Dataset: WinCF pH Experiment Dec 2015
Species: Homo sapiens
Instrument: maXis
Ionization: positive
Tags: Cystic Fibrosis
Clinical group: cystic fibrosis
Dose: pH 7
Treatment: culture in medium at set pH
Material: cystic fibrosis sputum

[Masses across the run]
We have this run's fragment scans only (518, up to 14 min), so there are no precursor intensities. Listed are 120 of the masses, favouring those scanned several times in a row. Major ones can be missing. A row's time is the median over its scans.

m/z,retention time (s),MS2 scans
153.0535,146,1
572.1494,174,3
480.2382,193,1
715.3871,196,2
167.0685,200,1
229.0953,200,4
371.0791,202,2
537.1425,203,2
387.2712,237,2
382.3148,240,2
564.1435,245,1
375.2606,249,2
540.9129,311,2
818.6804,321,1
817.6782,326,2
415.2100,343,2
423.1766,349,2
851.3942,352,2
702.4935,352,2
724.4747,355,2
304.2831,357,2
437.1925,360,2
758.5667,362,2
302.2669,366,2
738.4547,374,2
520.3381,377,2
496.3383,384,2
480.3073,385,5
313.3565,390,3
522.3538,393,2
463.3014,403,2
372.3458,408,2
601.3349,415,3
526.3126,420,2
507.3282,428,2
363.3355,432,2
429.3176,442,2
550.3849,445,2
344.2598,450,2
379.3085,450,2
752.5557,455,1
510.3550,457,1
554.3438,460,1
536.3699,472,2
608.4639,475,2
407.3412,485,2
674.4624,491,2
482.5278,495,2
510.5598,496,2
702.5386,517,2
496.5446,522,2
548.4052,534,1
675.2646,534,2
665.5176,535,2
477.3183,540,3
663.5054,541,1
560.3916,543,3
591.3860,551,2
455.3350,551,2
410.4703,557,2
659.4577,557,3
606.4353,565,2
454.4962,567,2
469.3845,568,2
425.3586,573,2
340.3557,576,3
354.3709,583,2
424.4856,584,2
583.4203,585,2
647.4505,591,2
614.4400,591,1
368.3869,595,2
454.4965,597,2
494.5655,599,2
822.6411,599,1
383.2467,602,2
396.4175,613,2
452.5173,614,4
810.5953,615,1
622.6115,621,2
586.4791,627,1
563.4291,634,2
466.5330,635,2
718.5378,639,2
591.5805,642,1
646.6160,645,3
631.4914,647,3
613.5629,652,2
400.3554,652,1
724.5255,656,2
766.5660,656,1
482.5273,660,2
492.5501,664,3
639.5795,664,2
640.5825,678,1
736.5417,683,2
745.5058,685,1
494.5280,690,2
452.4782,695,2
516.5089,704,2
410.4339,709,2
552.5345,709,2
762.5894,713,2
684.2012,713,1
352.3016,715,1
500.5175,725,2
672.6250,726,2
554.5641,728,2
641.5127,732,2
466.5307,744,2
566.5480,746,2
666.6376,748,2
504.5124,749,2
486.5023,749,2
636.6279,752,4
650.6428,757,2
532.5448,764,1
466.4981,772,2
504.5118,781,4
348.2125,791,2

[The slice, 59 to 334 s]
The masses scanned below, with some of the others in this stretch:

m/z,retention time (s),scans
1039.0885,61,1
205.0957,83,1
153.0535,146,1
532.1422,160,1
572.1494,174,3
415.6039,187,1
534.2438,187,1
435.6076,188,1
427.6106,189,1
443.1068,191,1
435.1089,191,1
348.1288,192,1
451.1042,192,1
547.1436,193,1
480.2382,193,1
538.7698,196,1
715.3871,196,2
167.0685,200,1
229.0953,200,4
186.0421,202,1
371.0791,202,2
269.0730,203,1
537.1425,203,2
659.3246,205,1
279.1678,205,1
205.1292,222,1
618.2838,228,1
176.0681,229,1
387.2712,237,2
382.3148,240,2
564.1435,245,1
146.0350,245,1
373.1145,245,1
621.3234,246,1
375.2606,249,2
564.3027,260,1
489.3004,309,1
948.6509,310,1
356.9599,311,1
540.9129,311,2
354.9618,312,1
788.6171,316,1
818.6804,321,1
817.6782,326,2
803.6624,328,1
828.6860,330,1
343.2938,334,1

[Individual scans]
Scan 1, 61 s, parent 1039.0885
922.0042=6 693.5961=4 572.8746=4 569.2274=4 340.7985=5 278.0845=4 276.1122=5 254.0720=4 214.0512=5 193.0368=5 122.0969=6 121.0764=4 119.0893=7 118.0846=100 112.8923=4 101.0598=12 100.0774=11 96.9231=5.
Low-mass fragments fit 122.0969 C8H12N+, 101.0598 C5H9O2+.

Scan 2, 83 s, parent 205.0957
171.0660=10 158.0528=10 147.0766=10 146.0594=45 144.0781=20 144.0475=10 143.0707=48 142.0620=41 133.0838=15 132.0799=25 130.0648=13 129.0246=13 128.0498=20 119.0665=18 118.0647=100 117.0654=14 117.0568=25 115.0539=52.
Ion C11H13N2O2+, likely [M+H]+ of C11H12N2O2; structure open.

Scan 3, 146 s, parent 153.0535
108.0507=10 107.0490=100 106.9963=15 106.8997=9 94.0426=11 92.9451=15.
Likely 4-hydroxyphenylacetic acid, O=C(O)Cc1ccc(O)cc1 (C8H8O3, [M+H]+).
Candidates for C8H8O3 [M+H]+, with the chance of each:
4-hydroxyphenylacetic acid, O=C(O)Cc1ccc(O)cc1, p=0.72
not listed, p=0.28

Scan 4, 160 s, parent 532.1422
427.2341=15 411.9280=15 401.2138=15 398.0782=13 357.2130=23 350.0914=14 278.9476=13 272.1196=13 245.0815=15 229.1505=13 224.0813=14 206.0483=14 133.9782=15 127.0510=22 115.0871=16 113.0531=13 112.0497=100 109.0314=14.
Best ion formula, uncertain: C19H27N5O11P+.
Candidates for C19H26N5O11P [M+H]+, with the chance of each:
Cc1cn(C2CC(OP(=O)(O)OCC3OC(n4ccc(N)nc4=O)CC3O)C(CO)O2)c(=O)[nH]c1=O, p=0.45
not listed, p=0.55

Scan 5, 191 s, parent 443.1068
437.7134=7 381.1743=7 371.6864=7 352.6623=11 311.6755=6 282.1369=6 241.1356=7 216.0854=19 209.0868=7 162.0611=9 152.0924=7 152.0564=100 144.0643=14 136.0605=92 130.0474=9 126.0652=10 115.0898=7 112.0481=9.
Low-mass fragments fit 126.0652 C5H8N3O+.

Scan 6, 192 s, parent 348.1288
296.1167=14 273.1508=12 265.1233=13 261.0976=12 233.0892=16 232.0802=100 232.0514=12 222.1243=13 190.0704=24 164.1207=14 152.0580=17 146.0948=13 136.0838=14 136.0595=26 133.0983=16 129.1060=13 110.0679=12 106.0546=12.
Unassigned.

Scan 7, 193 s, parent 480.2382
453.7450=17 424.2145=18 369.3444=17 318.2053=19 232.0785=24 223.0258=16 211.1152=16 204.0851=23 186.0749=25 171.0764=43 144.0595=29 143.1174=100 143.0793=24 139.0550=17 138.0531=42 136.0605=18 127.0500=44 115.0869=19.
Low-mass fragments fit 115.0869 C5H11N2O+.

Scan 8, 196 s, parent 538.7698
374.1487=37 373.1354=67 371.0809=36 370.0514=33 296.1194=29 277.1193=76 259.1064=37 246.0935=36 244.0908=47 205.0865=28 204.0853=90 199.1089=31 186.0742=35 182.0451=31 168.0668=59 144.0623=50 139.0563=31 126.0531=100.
No annotation.

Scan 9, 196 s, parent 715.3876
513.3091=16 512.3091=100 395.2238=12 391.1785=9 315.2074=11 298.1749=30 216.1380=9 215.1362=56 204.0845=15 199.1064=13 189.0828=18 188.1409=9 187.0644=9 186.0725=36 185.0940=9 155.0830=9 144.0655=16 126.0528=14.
Mass differences fit C8H13NO5 to 512.3091. Low-mass fragments fit 144.0655 C6H10NO3+.

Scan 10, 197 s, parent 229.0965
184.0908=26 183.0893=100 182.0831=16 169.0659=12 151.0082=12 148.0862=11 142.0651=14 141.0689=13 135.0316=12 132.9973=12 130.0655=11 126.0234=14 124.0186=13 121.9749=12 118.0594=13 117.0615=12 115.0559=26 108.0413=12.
Best ion formula, uncertain: C13H13N2O2+.

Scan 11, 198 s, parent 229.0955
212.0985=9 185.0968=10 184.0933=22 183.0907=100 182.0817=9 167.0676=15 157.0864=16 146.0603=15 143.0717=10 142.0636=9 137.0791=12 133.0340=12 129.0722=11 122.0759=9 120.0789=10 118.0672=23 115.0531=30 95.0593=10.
Ion C13H13N2O2+, likely [M+H]+ of C13H12N2O2; structure open.

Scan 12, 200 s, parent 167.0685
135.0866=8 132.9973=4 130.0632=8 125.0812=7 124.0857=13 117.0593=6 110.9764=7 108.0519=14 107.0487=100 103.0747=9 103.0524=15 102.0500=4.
Best ion formula, uncertain: C9H11O3+. A better scan would help confirm this.
Candidates for C9H10O3 [M+H]+, with the chance of each:
3-(4-hydroxyphenyl)propionic acid, O=C(O)CCc1ccc(O)cc1, p=0.33
3-(2-hydroxyphenyl)propanoate, O=C(O)CCc1ccccc1O, p=0.04
3-(3-Hydroxyphenyl)propionic acid, O=C(O)CCc1cccc(O)c1, p=0.03
not listed, p=0.60

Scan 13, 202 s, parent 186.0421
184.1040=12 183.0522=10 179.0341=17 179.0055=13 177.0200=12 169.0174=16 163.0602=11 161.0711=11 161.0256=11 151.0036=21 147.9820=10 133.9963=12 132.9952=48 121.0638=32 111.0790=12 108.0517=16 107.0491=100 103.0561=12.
Best ion formula, uncertain: C7H9ClN3O+. Some main peaks are unassigned, so the spectrum may be mixed.

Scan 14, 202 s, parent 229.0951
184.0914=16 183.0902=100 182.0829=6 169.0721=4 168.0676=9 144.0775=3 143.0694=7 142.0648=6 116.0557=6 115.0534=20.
Tentatively CC1=NC(C(=O)O)Cc2c1[nH]c1ccccc21 (C13H12N2O2, [M+H]+).
Candidates for C13H12N2O2 [M+H]+, with the chance of each:
CC1=NC(C(=O)O)Cc2c1[nH]c1ccccc21, p=0.70
not listed, p=0.30

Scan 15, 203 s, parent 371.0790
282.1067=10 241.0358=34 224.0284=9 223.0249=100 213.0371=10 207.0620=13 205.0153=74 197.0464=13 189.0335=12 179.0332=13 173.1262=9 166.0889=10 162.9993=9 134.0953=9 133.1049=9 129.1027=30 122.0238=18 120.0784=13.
Low-mass fragments fit 129.1027 C6H13N2O+.

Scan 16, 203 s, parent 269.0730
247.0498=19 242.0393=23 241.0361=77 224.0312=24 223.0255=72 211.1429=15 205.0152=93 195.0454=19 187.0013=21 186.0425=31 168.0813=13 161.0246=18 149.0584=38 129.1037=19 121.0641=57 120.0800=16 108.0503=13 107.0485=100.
Unassigned.

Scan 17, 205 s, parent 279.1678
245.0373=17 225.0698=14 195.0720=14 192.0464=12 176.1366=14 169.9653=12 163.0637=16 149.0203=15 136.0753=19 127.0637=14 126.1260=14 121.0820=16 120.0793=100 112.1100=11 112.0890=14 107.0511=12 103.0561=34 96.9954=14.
Best ion formula, uncertain: C15H23N2O3+. A better scan would help confirm this. Some main peaks are unassigned, so the spectrum may be mixed.

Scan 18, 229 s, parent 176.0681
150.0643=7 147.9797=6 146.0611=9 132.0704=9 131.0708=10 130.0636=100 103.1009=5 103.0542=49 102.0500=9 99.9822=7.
Ion C10H10NO2+, likely [M+H]+ of C10H9NO2; structure open. A better scan would help confirm this.

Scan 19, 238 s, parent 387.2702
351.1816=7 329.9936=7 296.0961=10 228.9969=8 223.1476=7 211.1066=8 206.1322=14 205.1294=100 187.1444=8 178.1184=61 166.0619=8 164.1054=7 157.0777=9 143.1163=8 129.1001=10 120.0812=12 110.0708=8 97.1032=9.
The ion is C20H36N4NaO2+. A better scan would help confirm this.

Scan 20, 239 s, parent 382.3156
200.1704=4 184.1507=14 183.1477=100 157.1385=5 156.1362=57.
Best ion formula, uncertain: C20H40N5O2+. This ion alone may not settle the call.

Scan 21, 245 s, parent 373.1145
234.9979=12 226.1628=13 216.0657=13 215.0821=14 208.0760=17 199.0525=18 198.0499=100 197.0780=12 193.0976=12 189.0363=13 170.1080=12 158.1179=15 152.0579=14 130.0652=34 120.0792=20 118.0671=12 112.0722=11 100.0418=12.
Low-mass fragments fit 158.1179 C8H16NO2+, 130.0652 C9H8N+. Possible markers: 130.0652 (indole methylene).

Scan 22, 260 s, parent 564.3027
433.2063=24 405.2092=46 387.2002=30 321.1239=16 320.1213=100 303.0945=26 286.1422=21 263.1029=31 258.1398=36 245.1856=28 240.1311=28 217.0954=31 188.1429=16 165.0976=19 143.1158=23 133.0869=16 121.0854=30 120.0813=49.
Best ion formula, uncertain: C27H42N5O8+. A better scan would help confirm this.

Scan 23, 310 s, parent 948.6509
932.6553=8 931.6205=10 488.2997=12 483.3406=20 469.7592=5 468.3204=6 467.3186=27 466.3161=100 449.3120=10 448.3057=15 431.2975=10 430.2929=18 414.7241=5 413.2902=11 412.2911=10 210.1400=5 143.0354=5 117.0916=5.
Best ion formula, uncertain: C52H90N3O12+. This ion alone may not settle the call.

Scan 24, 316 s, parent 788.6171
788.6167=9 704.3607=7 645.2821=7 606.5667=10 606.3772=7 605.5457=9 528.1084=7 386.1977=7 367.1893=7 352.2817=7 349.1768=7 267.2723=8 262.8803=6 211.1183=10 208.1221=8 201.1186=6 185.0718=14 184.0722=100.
A weak lead: PC 36:1, C44H86NO8P, [M+H]+. A better scan would help confirm this.

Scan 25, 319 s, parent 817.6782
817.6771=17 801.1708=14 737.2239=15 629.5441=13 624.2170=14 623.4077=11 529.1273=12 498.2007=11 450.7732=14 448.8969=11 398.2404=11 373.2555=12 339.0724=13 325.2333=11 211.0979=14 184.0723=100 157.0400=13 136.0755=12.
Best ion formula, uncertain: C46H94N2O7P+. A better scan would help confirm this.

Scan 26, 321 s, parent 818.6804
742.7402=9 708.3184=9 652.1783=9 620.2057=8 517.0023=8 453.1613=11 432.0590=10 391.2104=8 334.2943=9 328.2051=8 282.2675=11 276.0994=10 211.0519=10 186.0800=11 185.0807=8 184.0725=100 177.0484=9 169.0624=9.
A weak lead: PC O-38:2, C46H90NO7P, [M+NH4]+. What was isolated is the M+1 isotope of that ion.

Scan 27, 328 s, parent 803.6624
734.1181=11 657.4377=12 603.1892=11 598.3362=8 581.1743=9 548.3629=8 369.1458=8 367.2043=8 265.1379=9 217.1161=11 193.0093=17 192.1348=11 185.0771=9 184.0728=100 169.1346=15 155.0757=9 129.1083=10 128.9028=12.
Best ion formula, uncertain: C45H92N2O7P+.

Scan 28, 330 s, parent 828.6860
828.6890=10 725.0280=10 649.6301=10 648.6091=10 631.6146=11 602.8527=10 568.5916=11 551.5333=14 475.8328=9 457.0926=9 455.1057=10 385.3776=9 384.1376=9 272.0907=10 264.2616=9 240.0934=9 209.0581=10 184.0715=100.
A weak lead: SM 42:3;O2, C47H91N2O6P, [M+NH4]+. A better scan would help confirm this.

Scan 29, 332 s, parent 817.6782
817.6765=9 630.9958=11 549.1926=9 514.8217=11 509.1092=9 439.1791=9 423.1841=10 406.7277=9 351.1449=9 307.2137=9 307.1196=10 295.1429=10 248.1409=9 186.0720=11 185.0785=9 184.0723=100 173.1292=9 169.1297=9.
Probably PC O-38:2, C46H90NO7P, as [M+NH4]+. A better scan would help confirm this.

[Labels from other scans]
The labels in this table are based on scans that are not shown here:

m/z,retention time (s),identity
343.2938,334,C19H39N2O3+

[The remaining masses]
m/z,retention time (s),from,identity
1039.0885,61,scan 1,no label
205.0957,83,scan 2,probably C11H12N2O2 [M+H]+
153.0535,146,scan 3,"likely 4-hydroxyphenylacetic acid, C8H8O3 [M+H]+"
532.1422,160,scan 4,tentatively C19H27N5O11P+
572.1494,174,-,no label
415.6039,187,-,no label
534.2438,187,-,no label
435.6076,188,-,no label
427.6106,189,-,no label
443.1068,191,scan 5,no label
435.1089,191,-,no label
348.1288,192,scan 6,no label
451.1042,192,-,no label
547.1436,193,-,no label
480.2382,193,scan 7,no label
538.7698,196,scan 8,no label
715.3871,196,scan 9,no label
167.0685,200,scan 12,tentatively C9H11O3+
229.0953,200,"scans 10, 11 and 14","tentatively CC1=NC(C(=O)O)Cc2c1[nH]c1ccccc21, C13H12N2O2 [M+H]+"
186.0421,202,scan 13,tentatively C7H9ClN3O+ (the spectrum may be mixed)
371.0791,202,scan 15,no label
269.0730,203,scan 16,no label
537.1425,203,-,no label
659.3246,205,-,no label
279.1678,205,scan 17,tentatively C15H23N2O3+ (the spectrum may be mixed)
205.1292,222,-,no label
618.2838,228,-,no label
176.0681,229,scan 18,probably C10H9NO2 [M+H]+
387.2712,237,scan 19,probably C20H36N4NaO2+
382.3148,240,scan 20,tentatively C20H40N5O2+
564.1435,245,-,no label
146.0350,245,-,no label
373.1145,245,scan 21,no label
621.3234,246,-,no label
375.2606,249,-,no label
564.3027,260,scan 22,tentatively C27H42N5O8+
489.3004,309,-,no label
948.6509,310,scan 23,tentatively C52H90N3O12+
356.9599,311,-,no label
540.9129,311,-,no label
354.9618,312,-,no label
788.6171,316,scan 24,"tentatively PC 36:1, C44H86NO8P [M+H]+"
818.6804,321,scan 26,perhaps an isotope peak of C46H94N2O7P+
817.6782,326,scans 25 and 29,"likely PC O-38:2, C46H90NO7P [M+NH4]+"
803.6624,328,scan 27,tentatively C45H92N2O7P+
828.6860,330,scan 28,"tentatively SM 42:3;O2, C47H91N2O6P [M+NH4]+"